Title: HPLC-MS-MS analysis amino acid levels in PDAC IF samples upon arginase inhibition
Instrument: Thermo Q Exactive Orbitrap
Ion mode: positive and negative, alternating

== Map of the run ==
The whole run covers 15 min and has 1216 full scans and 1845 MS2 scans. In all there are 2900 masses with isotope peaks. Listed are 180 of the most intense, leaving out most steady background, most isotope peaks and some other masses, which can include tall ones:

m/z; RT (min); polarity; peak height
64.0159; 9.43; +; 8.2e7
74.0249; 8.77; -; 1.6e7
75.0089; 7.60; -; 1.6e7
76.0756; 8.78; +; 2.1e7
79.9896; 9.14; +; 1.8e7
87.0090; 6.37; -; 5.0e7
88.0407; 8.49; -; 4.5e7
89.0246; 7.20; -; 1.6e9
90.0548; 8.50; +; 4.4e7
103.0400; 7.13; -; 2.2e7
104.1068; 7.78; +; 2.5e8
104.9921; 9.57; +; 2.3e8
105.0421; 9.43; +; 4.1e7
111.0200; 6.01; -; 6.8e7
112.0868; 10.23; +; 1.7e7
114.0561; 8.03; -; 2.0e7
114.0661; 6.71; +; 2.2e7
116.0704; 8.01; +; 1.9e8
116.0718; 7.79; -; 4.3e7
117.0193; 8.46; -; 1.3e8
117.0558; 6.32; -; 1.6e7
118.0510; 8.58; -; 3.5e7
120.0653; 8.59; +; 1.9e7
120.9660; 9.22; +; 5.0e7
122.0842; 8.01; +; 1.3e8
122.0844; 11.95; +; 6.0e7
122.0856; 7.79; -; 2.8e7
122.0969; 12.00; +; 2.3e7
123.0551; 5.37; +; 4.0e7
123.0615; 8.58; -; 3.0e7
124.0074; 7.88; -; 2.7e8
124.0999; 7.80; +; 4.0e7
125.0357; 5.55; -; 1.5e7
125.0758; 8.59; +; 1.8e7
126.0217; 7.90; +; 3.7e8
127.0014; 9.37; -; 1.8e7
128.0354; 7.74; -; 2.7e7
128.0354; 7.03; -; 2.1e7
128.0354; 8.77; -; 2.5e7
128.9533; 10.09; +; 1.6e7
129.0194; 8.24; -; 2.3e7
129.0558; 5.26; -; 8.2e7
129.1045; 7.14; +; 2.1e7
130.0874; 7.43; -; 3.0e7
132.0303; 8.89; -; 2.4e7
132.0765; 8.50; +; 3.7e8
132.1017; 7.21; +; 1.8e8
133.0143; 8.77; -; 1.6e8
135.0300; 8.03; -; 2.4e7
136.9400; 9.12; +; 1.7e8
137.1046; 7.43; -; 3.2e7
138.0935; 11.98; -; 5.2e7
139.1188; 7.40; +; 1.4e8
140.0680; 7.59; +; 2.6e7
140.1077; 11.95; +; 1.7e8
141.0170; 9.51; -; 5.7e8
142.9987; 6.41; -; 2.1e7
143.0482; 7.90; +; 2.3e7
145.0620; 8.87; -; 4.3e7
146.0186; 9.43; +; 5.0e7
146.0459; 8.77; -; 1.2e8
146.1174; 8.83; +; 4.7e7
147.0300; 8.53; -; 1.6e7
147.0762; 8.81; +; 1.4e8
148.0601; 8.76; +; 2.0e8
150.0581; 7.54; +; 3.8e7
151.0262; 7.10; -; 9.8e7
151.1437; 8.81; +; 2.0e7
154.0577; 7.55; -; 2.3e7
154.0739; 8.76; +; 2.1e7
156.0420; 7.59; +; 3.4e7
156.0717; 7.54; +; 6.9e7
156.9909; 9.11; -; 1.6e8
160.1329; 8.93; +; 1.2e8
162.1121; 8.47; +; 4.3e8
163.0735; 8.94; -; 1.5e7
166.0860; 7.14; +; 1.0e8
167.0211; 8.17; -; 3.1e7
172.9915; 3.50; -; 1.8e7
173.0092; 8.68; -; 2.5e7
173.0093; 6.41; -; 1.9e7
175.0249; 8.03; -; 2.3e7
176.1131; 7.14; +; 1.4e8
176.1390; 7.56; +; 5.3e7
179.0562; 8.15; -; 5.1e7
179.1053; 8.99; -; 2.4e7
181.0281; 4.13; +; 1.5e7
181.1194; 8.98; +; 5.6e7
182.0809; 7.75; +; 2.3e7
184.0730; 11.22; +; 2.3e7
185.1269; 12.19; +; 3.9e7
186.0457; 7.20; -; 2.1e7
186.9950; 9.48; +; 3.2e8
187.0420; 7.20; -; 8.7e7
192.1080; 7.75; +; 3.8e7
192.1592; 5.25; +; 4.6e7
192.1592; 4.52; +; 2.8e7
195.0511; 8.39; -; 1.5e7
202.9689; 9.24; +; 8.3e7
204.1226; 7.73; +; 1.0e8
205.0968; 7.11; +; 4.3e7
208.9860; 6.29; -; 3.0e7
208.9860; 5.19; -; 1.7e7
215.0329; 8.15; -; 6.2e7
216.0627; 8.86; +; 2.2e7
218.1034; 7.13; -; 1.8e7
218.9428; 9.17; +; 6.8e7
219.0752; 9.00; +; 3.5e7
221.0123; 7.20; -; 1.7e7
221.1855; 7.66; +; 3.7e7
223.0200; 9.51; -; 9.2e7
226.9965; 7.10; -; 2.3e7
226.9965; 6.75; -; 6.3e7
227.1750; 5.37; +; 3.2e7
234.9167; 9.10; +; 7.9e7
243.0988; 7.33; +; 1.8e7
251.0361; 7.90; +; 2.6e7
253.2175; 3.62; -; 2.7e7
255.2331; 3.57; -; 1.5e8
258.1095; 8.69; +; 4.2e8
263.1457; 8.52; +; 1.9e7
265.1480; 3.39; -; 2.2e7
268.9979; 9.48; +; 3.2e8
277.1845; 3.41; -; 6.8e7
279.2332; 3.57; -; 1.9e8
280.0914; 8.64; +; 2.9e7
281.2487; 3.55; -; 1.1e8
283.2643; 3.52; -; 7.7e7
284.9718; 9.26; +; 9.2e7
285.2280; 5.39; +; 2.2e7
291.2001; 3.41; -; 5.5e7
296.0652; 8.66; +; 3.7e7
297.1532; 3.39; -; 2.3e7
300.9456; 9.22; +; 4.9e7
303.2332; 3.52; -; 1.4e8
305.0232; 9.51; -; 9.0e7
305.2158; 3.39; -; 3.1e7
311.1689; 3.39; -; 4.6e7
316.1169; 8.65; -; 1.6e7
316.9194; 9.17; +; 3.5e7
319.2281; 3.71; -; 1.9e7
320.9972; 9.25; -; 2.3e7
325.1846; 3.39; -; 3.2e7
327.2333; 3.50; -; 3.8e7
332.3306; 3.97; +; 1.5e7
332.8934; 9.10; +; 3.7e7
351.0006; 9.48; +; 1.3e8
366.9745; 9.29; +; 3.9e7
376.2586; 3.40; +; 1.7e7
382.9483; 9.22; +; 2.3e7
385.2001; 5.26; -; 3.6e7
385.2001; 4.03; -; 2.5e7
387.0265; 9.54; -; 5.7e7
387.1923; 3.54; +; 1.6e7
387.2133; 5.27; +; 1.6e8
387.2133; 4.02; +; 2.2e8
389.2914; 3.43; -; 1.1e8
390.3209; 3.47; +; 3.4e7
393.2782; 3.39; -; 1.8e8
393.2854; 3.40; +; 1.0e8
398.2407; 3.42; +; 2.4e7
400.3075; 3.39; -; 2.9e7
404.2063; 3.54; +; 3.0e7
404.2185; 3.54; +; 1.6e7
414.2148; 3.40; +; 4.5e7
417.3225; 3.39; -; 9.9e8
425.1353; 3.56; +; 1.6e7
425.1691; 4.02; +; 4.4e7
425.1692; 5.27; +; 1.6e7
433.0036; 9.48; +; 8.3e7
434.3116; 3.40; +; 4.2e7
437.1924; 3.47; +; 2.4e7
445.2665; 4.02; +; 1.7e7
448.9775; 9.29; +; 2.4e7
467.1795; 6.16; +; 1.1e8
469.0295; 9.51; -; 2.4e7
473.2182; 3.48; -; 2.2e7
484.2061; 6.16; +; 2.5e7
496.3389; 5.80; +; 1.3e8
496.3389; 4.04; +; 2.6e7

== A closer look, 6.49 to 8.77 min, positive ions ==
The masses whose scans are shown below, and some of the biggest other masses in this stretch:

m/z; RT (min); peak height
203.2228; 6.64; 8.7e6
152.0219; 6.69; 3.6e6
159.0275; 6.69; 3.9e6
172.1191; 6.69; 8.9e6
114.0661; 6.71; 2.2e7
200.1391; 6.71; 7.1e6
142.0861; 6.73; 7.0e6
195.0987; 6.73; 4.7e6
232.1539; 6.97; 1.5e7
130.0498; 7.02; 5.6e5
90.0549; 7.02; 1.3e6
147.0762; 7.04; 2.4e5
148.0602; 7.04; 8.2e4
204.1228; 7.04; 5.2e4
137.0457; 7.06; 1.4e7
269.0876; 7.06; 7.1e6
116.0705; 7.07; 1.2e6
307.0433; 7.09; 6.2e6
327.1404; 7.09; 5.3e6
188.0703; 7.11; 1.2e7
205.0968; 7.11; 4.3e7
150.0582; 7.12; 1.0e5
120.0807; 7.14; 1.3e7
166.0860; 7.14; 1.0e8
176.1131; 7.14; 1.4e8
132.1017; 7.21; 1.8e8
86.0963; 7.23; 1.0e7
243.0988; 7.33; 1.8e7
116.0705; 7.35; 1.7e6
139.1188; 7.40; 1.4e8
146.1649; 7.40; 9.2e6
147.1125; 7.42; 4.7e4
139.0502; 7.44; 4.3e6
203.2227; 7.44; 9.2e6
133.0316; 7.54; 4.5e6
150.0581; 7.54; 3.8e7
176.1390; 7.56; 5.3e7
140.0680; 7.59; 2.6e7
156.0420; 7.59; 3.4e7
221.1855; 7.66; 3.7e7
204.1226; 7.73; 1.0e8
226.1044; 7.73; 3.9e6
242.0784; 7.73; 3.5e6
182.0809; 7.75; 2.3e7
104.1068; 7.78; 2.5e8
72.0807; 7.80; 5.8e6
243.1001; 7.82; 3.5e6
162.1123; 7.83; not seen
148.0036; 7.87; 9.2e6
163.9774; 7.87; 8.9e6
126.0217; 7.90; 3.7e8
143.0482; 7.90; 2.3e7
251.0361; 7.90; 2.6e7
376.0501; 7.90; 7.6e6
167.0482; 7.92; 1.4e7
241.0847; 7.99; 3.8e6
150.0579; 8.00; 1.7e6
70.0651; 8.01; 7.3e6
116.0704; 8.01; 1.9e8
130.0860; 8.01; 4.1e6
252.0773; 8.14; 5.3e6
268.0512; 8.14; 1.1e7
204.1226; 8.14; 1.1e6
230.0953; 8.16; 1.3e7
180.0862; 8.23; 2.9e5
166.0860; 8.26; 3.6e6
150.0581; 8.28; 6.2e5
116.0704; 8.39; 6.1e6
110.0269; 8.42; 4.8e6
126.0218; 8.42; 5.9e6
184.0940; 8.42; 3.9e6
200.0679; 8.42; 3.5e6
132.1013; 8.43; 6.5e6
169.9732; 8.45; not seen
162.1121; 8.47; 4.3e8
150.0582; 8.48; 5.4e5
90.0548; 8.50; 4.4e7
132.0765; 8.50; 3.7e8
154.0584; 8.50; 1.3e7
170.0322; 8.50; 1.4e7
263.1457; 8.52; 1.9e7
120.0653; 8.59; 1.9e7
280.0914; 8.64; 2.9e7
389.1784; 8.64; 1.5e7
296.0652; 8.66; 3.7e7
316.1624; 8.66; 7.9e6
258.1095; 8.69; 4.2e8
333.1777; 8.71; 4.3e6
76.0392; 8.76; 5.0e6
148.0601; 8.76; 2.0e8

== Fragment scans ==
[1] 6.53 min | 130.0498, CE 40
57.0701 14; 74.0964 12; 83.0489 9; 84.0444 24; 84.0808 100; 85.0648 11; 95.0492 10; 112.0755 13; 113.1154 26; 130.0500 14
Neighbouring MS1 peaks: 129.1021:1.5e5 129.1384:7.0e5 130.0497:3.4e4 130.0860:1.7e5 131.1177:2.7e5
Tentative composition C5H8NO3+. Some main peaks are unassigned, so the spectrum may be mixed. The spectrum may be mixed.

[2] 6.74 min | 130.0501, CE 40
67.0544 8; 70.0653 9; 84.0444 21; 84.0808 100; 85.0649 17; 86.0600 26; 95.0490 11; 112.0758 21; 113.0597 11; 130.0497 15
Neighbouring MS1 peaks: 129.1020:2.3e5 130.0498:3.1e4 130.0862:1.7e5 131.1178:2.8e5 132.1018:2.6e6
Tentative composition C5H8NO3+. The spectrum may be mixed.

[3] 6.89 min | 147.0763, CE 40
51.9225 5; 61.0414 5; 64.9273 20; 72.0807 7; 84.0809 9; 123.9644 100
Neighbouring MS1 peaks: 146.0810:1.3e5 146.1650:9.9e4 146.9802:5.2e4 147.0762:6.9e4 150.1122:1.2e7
The ion is C5H11N2O3+. Some main peaks are unassigned, so the spectrum may be mixed. The spectrum may be mixed.

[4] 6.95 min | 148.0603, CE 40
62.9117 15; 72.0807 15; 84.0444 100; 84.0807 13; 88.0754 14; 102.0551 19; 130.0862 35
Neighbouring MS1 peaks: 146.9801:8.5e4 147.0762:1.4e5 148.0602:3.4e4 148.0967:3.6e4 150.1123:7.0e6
[M+H]+ of C5H9NO4; probably glutamic acid, NC(CCC(=O)O)C(=O)O or a near isomer. Class: Carboxylic acids and derivatives. The spectrum may be mixed.
Peak formulas, by exact mass:
- 84.0444: C4H6NO+ loss of CH2O2 + H2O
- 102.0551: C4H8NO2+ loss of CH2O2
Possible structures for C5H9NO4 [M+H]+ (probability):
- glutamic acid, NC(CCC(=O)O)C(=O)O, p=0.42
- not listed, p=0.58

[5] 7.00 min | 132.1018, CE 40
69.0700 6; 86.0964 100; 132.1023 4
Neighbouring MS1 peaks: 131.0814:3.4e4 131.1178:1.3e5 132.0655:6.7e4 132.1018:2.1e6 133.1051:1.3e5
Tentatively Isoleucine, CCC(C)C(N)C(=O)O or a related isomer (C6H13NO2, [M+H]+). Class: Carboxylic acids and derivatives.
Peak formulas, by exact mass:
- 69.0700: C5H9+ loss of CH5NO2
- 86.0964: C5H12N+ loss of CH2O2
- 132.1023: precursor
Possible structures for C6H13NO2 [M+H]+ (probability):
- Isoleucine, CCC(C)C(N)C(=O)O, p=0.32
- Leucine, CC(C)CC(N)C(=O)O, p=0.09
- Norleucine, CCCCC(N)C(=O)O, p=0.03
- not listed, p=0.56

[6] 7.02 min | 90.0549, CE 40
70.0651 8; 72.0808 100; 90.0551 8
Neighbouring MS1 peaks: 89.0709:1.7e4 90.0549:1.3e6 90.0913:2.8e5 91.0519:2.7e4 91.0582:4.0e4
The ion is C3H8NO2+. Some main peaks are unassigned, so the spectrum may be mixed.

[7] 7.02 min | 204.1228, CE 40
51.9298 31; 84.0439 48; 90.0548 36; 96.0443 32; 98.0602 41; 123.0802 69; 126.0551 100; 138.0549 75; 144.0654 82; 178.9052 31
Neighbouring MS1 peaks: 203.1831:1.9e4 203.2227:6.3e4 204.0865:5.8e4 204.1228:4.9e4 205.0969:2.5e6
Tentative composition C9H18NO4+. The spectrum may be mixed.
Peak formulas, by exact mass:
- 84.0439: C4H6NO+
- 90.0548: C3H8NO2+
- 96.0443: C5H6NO+
- 98.0602: C5H8NO+
- 123.0802: C8H11O+
- 126.0551: C6H8NO2+
- 138.0549: C7H8NO2+
- 144.0654: C6H10NO3+ loss of C3H8O

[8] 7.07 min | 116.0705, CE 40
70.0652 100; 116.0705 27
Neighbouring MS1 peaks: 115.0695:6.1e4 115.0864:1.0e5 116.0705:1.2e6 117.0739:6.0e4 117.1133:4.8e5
[M+H]+ of C5H9NO2; best candidate, uncertain: Proline, O=C(O)C1CCCN1. Class: Carboxylic acids and derivatives.
Peak formulas, by exact mass:
- 70.0652: C4H8N+ loss of CH2O2
- 116.0705: precursor
Possible structures for C5H9NO2 [M+H]+ (probability):
- Proline, O=C(O)C1CCCN1, p=0.59
- not listed, p=0.41

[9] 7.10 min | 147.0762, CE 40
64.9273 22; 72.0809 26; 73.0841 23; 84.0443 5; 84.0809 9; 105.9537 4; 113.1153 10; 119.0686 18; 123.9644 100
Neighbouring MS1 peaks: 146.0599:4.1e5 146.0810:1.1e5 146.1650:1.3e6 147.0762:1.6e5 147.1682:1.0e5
The ion is C5H11N2O3+. Some main peaks are unassigned, so the spectrum may be mixed. The spectrum may be mixed.

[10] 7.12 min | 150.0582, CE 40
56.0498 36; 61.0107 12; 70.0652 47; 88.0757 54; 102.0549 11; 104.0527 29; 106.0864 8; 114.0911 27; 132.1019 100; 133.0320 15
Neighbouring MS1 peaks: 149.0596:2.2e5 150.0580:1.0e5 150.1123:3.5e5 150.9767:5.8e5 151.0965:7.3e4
By mass alone: 102.0549 C4H8NO2+, 88.0757 C4H10NO+, 70.0652 C4H8N+, 56.0498 C3H6N+. Commonly read as 70.0652 (proline immonium), though other structures fit. No confident formula. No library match. The spectrum may be mixed.

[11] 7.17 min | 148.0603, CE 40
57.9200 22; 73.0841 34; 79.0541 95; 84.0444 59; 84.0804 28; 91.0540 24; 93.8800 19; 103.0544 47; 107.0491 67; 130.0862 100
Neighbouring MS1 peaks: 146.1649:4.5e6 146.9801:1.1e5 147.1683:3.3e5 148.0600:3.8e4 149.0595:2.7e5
The ion is C5H10NO4+. A better scan would help confirm this. Some main peaks are unassigned, so the spectrum may be mixed. The spectrum may be mixed.

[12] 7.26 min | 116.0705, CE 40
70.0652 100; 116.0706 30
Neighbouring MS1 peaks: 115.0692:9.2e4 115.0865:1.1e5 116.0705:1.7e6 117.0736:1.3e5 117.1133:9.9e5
[M+H]+ of C5H9NO2; best candidate, uncertain: Proline, O=C(O)C1CCCN1. Class: Carboxylic acids and derivatives.
Peak formulas, by exact mass:
- 70.0652: C4H8N+ loss of CH2O2
- 116.0706: precursor
Possible structures for C5H9NO2 [M+H]+ (probability):
- Proline, O=C(O)C1CCCN1, p=0.59
- not listed, p=0.41

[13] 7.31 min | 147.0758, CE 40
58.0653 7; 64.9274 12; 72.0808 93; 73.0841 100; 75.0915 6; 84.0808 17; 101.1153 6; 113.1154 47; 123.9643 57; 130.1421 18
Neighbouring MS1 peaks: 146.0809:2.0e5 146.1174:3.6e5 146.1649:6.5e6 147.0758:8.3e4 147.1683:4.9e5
The ion is C5H11N2O3+. Some main peaks are unassigned, so the spectrum may be mixed. The spectrum may be mixed.

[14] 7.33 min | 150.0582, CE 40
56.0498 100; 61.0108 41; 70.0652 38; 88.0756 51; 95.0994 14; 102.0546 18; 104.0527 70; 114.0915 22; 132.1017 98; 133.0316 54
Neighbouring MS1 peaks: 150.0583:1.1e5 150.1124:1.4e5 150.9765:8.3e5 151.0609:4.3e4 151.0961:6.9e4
Mass differences fit NH3 to 133.0316, CH2O2 to 104.0527. By mass alone: 102.0546 C4H8NO2+, 88.0756 C4H10NO+, 70.0652 C4H8N+, 56.0498 C3H6N+. Commonly read as 70.0652 (proline immonium), though other structures fit. No confident formula. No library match. The spectrum may be mixed.

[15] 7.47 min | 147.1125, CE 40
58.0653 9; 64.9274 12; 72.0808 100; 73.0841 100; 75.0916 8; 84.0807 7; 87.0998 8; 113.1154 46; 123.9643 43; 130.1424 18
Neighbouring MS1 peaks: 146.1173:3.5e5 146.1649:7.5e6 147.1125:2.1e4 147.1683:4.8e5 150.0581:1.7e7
The ion is C6H15N2O2+. Some main peaks are unassigned, so the spectrum may be mixed. The spectrum may be mixed.

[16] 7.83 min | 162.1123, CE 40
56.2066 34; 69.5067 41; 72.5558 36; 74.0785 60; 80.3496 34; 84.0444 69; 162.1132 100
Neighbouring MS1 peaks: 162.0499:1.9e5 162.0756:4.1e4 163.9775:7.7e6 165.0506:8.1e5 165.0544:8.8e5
The ion is C7H16NO3+. A better scan would help confirm this. Some main peaks are unassigned, so the spectrum may be mixed.

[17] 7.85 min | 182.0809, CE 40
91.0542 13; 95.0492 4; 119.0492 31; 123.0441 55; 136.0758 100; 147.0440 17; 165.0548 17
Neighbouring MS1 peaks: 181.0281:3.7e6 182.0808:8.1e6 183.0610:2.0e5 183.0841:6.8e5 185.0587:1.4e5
[M+H]+, C9H11NO3, NC(Cc1ccc(O)cc1)C(=O)O, Tyrosine [level 2] No standard was run, so an isomer is possible. Belongs to Organic acids and derivatives > Carboxylic acids and derivatives.
Peak formulas, by exact mass:
- 91.0542: C7H7+ loss of C2H5NO3
- 95.0492: C6H7O+ loss of C3H5NO2
- 119.0492: C8H7O+ loss of CH5NO2
- 123.0441: C7H7O2+ loss of C2H5NO
- 136.0758: C8H10NO+ loss of CH2O2
- 147.0440: C9H7O2+ loss of H2O + NH3
- 165.0548: C9H9O3+ loss of NH3

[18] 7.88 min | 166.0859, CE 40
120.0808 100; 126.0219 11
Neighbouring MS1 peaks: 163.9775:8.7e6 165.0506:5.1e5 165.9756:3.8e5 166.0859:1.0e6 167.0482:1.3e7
C9H11NO2, seen as [M+H]+; assigned to Phenylalanine, NC(Cc1ccccc1)C(=O)O. Class: Carboxylic acids and derivatives.
Peak formulas, by exact mass:
- 120.0808: C8H10N+ phenylalanine immonium
Possible structures for C9H11NO2 [M+H]+ (probability):
- Phenylalanine, NC(Cc1ccccc1)C(=O)O, p=0.92
- not listed, p=0.08

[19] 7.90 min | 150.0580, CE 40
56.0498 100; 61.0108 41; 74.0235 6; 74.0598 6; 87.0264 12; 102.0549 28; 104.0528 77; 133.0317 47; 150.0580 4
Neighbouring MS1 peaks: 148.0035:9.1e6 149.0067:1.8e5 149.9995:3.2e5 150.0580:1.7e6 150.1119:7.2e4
Neutral formula C5H11NO2S ([M+H]+); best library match Methionine, SMILES CSCCC(N)C(=O)O. Compound class: Organic acids and derivatives / Carboxylic acids and derivatives.
Peak formulas, by exact mass:
- 56.0498: C3H6N+ loss of C2H6O2S
- 61.0108: C2H5S+ loss of C3H7NO2
- 74.0235: C2H4NO2+ loss of C3H8S
- 74.0598: C3H8NO+ loss of C2H4OS
- 87.0264: C4H7S+ loss of CH5NO2
- 102.0549: C4H8NO2+ loss of CH4S
- 104.0528: C4H10NS+ loss of CH2O2
- 133.0317: C5H9O2S+ loss of NH3
- 150.0580: precursor

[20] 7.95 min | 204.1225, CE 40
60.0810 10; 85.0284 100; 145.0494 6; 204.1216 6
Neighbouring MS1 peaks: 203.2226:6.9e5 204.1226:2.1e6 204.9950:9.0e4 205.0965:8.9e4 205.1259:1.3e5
The ion is C9H18NO4+. Class: Carboxylic acids and derivatives.
Peak formulas, by exact mass:
- 60.0810: C3H10N+
- 85.0284: C4H5O2+
- 145.0494: C6H9O4+ loss of C3H9N
- 204.1216: precursor

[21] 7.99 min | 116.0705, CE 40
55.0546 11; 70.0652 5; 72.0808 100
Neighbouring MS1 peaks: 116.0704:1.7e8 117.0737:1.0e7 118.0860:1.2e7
The ion is C5H10NO2+.
Peak formulas, by exact mass:
- 55.0546: C4H7+ loss of CH3NO2
- 70.0652: C4H8N+ loss of CH2O2
- 72.0808: C4H10N+ loss of CO2

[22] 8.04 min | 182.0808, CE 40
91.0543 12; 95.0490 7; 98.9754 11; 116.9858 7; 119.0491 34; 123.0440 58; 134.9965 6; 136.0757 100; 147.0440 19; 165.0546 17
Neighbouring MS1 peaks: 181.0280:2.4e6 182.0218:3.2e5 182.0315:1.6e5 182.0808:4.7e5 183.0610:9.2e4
[M+H]+ of Tyrosine (C9H11NO3); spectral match. c1cc(CC(N)C(=O)O)ccc1O. (Carboxylic acids and derivatives).
Peak formulas, by exact mass:
- 91.0543: C7H7+ loss of C2H5NO3
- 95.0490: C6H7O+ loss of C3H5NO2
- 119.0491: C8H7O+ loss of CH5NO2
- 123.0440: C7H7O2+ loss of C2H5NO
- 136.0757: C8H10NO+ loss of CH2O2
- 147.0440: C9H7O2+ loss of H2O + NH3
- 165.0546: C9H9O3+ loss of NH3

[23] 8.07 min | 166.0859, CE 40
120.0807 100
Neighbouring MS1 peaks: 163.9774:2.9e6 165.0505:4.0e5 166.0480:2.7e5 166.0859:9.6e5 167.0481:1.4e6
C9H11NO2, seen as [M+H]+; assigned to Phenylalanine, NC(Cc1ccccc1)C(=O)O. Class: Carboxylic acids and derivatives.
Peak formulas, by exact mass:
- 120.0807: C8H10N+ phenylalanine immonium
Possible structures for C9H11NO2 [M+H]+ (probability):
- Phenylalanine, NC(Cc1ccccc1)C(=O)O, p=0.94
- not listed, p=0.06

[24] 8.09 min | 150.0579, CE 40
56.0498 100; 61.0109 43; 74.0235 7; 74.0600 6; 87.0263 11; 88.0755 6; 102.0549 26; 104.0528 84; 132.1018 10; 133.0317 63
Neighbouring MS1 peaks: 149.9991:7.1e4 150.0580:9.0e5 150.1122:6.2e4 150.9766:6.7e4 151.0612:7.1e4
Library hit: Methionine; C5H11NO2S; [M+H]+; CSCCC(N)C(=O)O. Belongs to Organic acids and derivatives / Carboxylic acids and derivatives.
Peak formulas, by exact mass:
- 56.0498: C3H6N+ loss of C2H6O2S
- 61.0109: C2H5S+ loss of C3H7NO2
- 74.0235: C2H4NO2+ loss of C3H8S
- 74.0600: C3H8NO+ loss of C2H4OS
- 87.0263: C4H7S+ loss of CH5NO2
- 102.0549: C4H8NO2+ loss of CH4S
- 104.0528: C4H10NS+ loss of CH2O2
- 133.0317: C5H9O2S+ loss of NH3

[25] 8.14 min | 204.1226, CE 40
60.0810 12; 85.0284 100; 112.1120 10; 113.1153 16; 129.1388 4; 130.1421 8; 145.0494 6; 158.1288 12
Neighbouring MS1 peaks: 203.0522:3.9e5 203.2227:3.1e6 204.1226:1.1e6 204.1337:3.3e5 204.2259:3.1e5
The ion is C9H18NO4+. Class: Carboxylic acids and derivatives.
Peak formulas, by exact mass:
- 60.0810: C3H10N+
- 85.0284: C4H5O2+
- 112.1120: C7H14N+ loss of C2H4O4
- 145.0494: C6H9O4+ loss of C3H9N

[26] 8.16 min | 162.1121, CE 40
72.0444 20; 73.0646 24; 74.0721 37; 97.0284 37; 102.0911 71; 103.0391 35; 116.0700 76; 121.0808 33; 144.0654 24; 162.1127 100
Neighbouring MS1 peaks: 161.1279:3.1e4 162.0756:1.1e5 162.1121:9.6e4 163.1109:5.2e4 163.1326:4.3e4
The ion is C7H16NO3+. Class: Organonitrogen compounds.
Peak formulas, by exact mass:
- 72.0444: C3H6NO+ loss of C4H10O2
- 73.0646: C4H9O+ loss of C3H7NO2
- 102.0911: C5H12NO+ loss of C2H4O2
- 103.0391: C4H7O3+ loss of C3H9N
- 116.0700: C5H10NO2+ loss of C2H6O
- 162.1127: precursor

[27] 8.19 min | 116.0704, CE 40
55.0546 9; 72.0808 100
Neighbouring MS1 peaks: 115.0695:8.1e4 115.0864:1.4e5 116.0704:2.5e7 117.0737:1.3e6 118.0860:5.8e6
The ion is C5H10NO2+.
Peak formulas, by exact mass:
- 55.0546: C4H7+ loss of CH3NO2
- 72.0808: C4H10N+ loss of CO2

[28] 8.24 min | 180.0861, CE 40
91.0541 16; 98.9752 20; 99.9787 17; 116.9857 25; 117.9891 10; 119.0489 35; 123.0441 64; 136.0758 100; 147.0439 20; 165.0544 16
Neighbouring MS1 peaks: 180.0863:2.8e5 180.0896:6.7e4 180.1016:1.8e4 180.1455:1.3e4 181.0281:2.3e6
No confident formula. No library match.

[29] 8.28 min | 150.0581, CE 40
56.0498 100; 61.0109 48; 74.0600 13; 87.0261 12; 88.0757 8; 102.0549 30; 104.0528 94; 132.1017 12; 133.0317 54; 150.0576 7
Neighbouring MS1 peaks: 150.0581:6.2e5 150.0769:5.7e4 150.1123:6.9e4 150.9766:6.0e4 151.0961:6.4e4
Level 2: Methionine | C5H11NO2S | [M+H]+ | CSCCC(N)C(=O)O. Belongs to Organic acids and derivatives / Carboxylic acids and derivatives.
Peak formulas, by exact mass:
- 56.0498: C3H6N+ loss of C2H6O2S
- 61.0109: C2H5S+ loss of C3H7NO2
- 74.0600: C3H8NO+ loss of C2H4OS
- 87.0261: C4H7S+ loss of CH5NO2
- 102.0549: C4H8NO2+ loss of CH4S
- 104.0528: C4H10NS+ loss of CH2O2
- 133.0317: C5H9O2S+ loss of NH3
- 150.0576: precursor

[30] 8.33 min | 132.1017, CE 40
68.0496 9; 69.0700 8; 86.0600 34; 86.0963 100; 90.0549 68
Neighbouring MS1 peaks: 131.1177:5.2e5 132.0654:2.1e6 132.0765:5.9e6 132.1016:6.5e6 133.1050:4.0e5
C6H14NO2+; most likely C6H13NO2 as [M+H]+. No structure assigned. Class: Carboxylic acids and derivatives.
Peak formulas, by exact mass:
- 68.0496: C4H6N+
- 69.0700: C5H9+ loss of CH5NO2
- 86.0600: C4H8NO+ loss of C2H6O
- 86.0963: C5H12N+ loss of CH2O2
- 90.0549: C3H8NO2+ loss of C3H6
Possible structures for C6H13NO2 [M+H]+ (probability):
- Leucine, CC(C)CC(N)C(=O)O, p=0.27
- Isoleucine, CCC(C)C(N)C(=O)O, p=0.06
- not listed, p=0.67

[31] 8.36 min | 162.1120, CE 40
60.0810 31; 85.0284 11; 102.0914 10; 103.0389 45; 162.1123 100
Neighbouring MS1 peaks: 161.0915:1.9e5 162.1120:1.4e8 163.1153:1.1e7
The ion is C7H16NO3+.
Peak formulas, by exact mass:
- 60.0810: C3H10N+
- 85.0284: C4H5O2+
- 102.0914: C5H12NO+ loss of C2H4O2
- 103.0389: C4H7O3+ loss of C3H9N
- 162.1123: precursor

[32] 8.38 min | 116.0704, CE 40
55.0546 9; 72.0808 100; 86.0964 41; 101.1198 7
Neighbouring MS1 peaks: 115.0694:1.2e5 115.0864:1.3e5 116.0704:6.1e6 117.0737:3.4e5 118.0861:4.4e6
The ion is C5H10NO2+.
Peak formulas, by exact mass:
- 55.0546: C4H7+ loss of CH3NO2
- 72.0808: C4H10N+ loss of CO2

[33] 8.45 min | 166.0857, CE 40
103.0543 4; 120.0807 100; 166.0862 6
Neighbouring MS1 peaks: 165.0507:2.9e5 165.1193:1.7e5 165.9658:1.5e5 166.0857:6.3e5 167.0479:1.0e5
C9H11NO2, seen as [M+H]+. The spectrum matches Phenylalanine, NC(Cc1ccccc1)C(=O)O (MSI level 2). Belongs to Carboxylic acids and derivatives.
Peak formulas, by exact mass:
- 103.0543: C8H7+ loss of CH5NO2
- 120.0807: C8H10N+ loss of CH2O2
- 166.0862: precursor

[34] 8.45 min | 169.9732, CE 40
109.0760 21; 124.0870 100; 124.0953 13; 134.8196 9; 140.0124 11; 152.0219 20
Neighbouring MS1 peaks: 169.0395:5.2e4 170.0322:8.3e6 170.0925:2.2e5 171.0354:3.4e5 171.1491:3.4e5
No confident formula. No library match.

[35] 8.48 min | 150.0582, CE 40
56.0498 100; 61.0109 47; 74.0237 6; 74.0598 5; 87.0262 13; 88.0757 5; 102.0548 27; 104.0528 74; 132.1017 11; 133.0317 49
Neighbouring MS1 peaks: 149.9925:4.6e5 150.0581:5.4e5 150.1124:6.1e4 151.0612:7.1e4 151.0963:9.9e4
Neutral formula C5H11NO2S ([M+H]+); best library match Methionine, SMILES CSCCC(N)C(=O)O. (Organic acids and derivatives > Carboxylic acids and derivatives).
Peak formulas, by exact mass:
- 56.0498: C3H6N+ loss of C2H6O2S
- 61.0109: C2H5S+ loss of C3H7NO2
- 74.0237: C2H4NO2+ loss of C3H8S
- 74.0598: C3H8NO+ loss of C2H4OS
- 87.0262: C4H7S+ loss of CH5NO2
- 102.0548: C4H8NO2+ loss of CH4S
- 104.0528: C4H10NS+ loss of CH2O2
- 133.0317: C5H9O2S+ loss of NH3

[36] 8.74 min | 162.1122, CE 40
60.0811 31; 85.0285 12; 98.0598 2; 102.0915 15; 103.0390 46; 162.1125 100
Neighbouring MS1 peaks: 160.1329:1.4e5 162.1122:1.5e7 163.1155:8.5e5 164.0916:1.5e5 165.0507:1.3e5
The ion is C7H16NO3+.
Peak formulas, by exact mass:
- 60.0811: C3H10N+
- 85.0285: C4H5O2+
- 98.0598: C5H8NO+
- 102.0915: C5H12NO+ loss of C2H4O2
- 103.0390: C4H7O3+ loss of C3H9N
- 162.1125: precursor

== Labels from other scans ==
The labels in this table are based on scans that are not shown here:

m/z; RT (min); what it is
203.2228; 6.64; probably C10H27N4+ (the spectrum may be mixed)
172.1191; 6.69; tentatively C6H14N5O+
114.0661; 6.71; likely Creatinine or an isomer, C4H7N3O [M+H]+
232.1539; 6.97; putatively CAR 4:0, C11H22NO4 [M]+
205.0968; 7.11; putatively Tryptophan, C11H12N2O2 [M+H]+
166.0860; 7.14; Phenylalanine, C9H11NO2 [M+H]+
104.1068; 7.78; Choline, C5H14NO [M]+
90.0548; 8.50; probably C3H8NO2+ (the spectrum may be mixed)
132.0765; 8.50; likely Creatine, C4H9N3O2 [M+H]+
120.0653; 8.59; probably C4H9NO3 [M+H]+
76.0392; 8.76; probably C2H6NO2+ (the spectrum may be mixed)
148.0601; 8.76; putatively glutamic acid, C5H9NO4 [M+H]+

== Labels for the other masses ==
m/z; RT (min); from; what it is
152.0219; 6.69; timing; probably [M+K]+ of the molecule that gives 114.0661 (likely Creatinine or an isomer)
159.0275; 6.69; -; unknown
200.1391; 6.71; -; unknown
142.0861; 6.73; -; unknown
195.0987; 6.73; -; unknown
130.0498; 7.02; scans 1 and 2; tentatively C5H8NO3+ (the spectrum may be mixed)
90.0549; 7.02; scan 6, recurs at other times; probably C3H8NO2+ (the spectrum may be mixed) (perhaps background, or a peak's tail)
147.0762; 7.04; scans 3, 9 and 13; probably C5H11N2O3+ (the spectrum may be mixed)
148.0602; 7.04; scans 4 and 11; likely glutamic acid or an isomer, C5H9NO4 [M+H]+ (the spectrum may be mixed)
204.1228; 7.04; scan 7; tentatively C9H18NO4+ (the spectrum may be mixed)
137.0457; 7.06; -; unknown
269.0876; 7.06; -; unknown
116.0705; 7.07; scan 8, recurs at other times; tentatively Proline, C5H9NO2 [M+H]+ (perhaps background, or a peak's tail)
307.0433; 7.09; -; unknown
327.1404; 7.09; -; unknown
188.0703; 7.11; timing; probably [M+H-NH3]+ of the molecule that gives 205.0968 (putatively Tryptophan)
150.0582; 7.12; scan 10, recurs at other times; unknown (perhaps background, or a peak's tail)
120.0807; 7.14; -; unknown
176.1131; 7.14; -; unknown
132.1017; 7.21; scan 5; tentatively Isoleucine or an isomer, C6H13NO2 [M+H]+
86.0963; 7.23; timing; probably an in-source fragment of the molecule that gives 132.1017 (tentatively Isoleucine or an isomer)
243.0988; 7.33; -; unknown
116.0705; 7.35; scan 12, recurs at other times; tentatively Proline, C5H9NO2 [M+H]+ (perhaps background, or a peak's tail)
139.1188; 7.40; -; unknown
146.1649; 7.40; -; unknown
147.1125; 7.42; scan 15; probably C6H15N2O2+ (the spectrum may be mixed)
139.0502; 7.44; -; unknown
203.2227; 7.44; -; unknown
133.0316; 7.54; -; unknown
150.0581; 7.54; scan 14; unknown
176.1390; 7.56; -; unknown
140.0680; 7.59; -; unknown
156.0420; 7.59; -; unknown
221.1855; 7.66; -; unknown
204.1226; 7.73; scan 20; C9H18NO4+, which with 226.1044 and 242.0784 fits [M+H]+ of C9H17NO4
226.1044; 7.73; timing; probably [M+Na]+ of the molecule that gives 204.1226 (C9H17NO4)
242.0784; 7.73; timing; probably [M+K]+ of the molecule that gives 204.1226 (C9H17NO4)
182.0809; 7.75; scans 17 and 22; putatively Tyrosine, C9H11NO3 [M+H]+
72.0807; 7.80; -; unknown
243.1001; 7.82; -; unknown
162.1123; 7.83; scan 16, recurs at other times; probably C7H16NO3+ (the spectrum may be mixed) (not in the survey scan, so doubtful) (perhaps background, or a peak's tail)
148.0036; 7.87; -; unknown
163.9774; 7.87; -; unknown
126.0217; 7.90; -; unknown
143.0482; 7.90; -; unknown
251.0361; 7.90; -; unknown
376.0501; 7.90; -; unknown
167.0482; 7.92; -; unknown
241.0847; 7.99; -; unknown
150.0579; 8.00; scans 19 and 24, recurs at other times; putatively Methionine, C5H11NO2S [M+H]+ (perhaps background, or a peak's tail)
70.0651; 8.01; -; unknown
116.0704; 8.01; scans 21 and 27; C5H10NO2+
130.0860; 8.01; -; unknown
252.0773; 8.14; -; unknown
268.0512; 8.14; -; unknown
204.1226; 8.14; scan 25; C9H18NO4+
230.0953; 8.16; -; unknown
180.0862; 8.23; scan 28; unknown
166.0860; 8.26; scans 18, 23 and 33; Phenylalanine, C9H11NO2 [M+H]+
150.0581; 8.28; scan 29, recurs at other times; putatively Methionine, C5H11NO2S [M+H]+ (perhaps background, or a peak's tail)
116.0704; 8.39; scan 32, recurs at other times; C5H10NO2+ (perhaps background, or a peak's tail)
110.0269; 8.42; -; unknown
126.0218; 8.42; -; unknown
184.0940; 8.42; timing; probably [M+Na]+ of the molecule that gives 162.1121 (C7H15NO3)
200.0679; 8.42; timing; probably [M+K]+ of the molecule that gives 162.1121 (C7H15NO3)
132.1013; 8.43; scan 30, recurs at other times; probably C6H13NO2 [M+H]+ (perhaps background, or a peak's tail)
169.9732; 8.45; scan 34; unknown
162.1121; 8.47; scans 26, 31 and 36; C7H16NO3+, which with 184.0940 and 200.0679 fits [M+H]+ of C7H15NO3
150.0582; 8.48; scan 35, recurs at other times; putatively Methionine, C5H11NO2S [M+H]+ (perhaps background, or a peak's tail)
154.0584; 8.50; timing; probably [M+Na]+ of the molecule that gives 132.0765 (likely Creatine)
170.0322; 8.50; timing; probably [M+K]+ of the molecule that gives 132.0765 (likely Creatine)
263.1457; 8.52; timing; probably [2M+H]+ of the molecule that gives 132.0765 (likely Creatine)
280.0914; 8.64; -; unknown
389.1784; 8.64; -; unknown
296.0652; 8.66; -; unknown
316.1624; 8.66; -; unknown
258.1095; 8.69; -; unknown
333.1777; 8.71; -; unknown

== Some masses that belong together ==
- At 6.71 min, 2 masses probably come from one molecule, likely Creatinine or an isomer (C4H7N3O): 114.0661 [M+H]+ and 152.0219 [M+K]+.
- At 7.11 min, 2 masses probably come from one molecule, putatively Tryptophan (C11H12N2O2): 205.0968 [M+H]+ and 188.0703 [M+H-NH3]+.
- At 7.21 min, 2 masses probably come from one molecule, tentatively Isoleucine or an isomer (C6H13NO2): 132.1017 [M+H]+ and 86.0963 fragment.
- At 7.73 min, 3 masses probably come from one molecule, C9H17NO4: 204.1226 [M+H]+, 226.1044 [M+Na]+ and 242.0784 [M+K]+.
- At 8.47 min, 3 masses probably come from one molecule, C7H15NO3: 162.1121 [M+H]+, 184.0940 [M+Na]+ and 200.0679 [M+K]+.
- At 8.50 min, 4 masses probably come from one molecule, likely Creatine (C4H9N3O2): 132.0765 [M+H]+, 154.0584 [M+Na]+, 170.0322 [M+K]+ and 263.1457 [2M+H]+.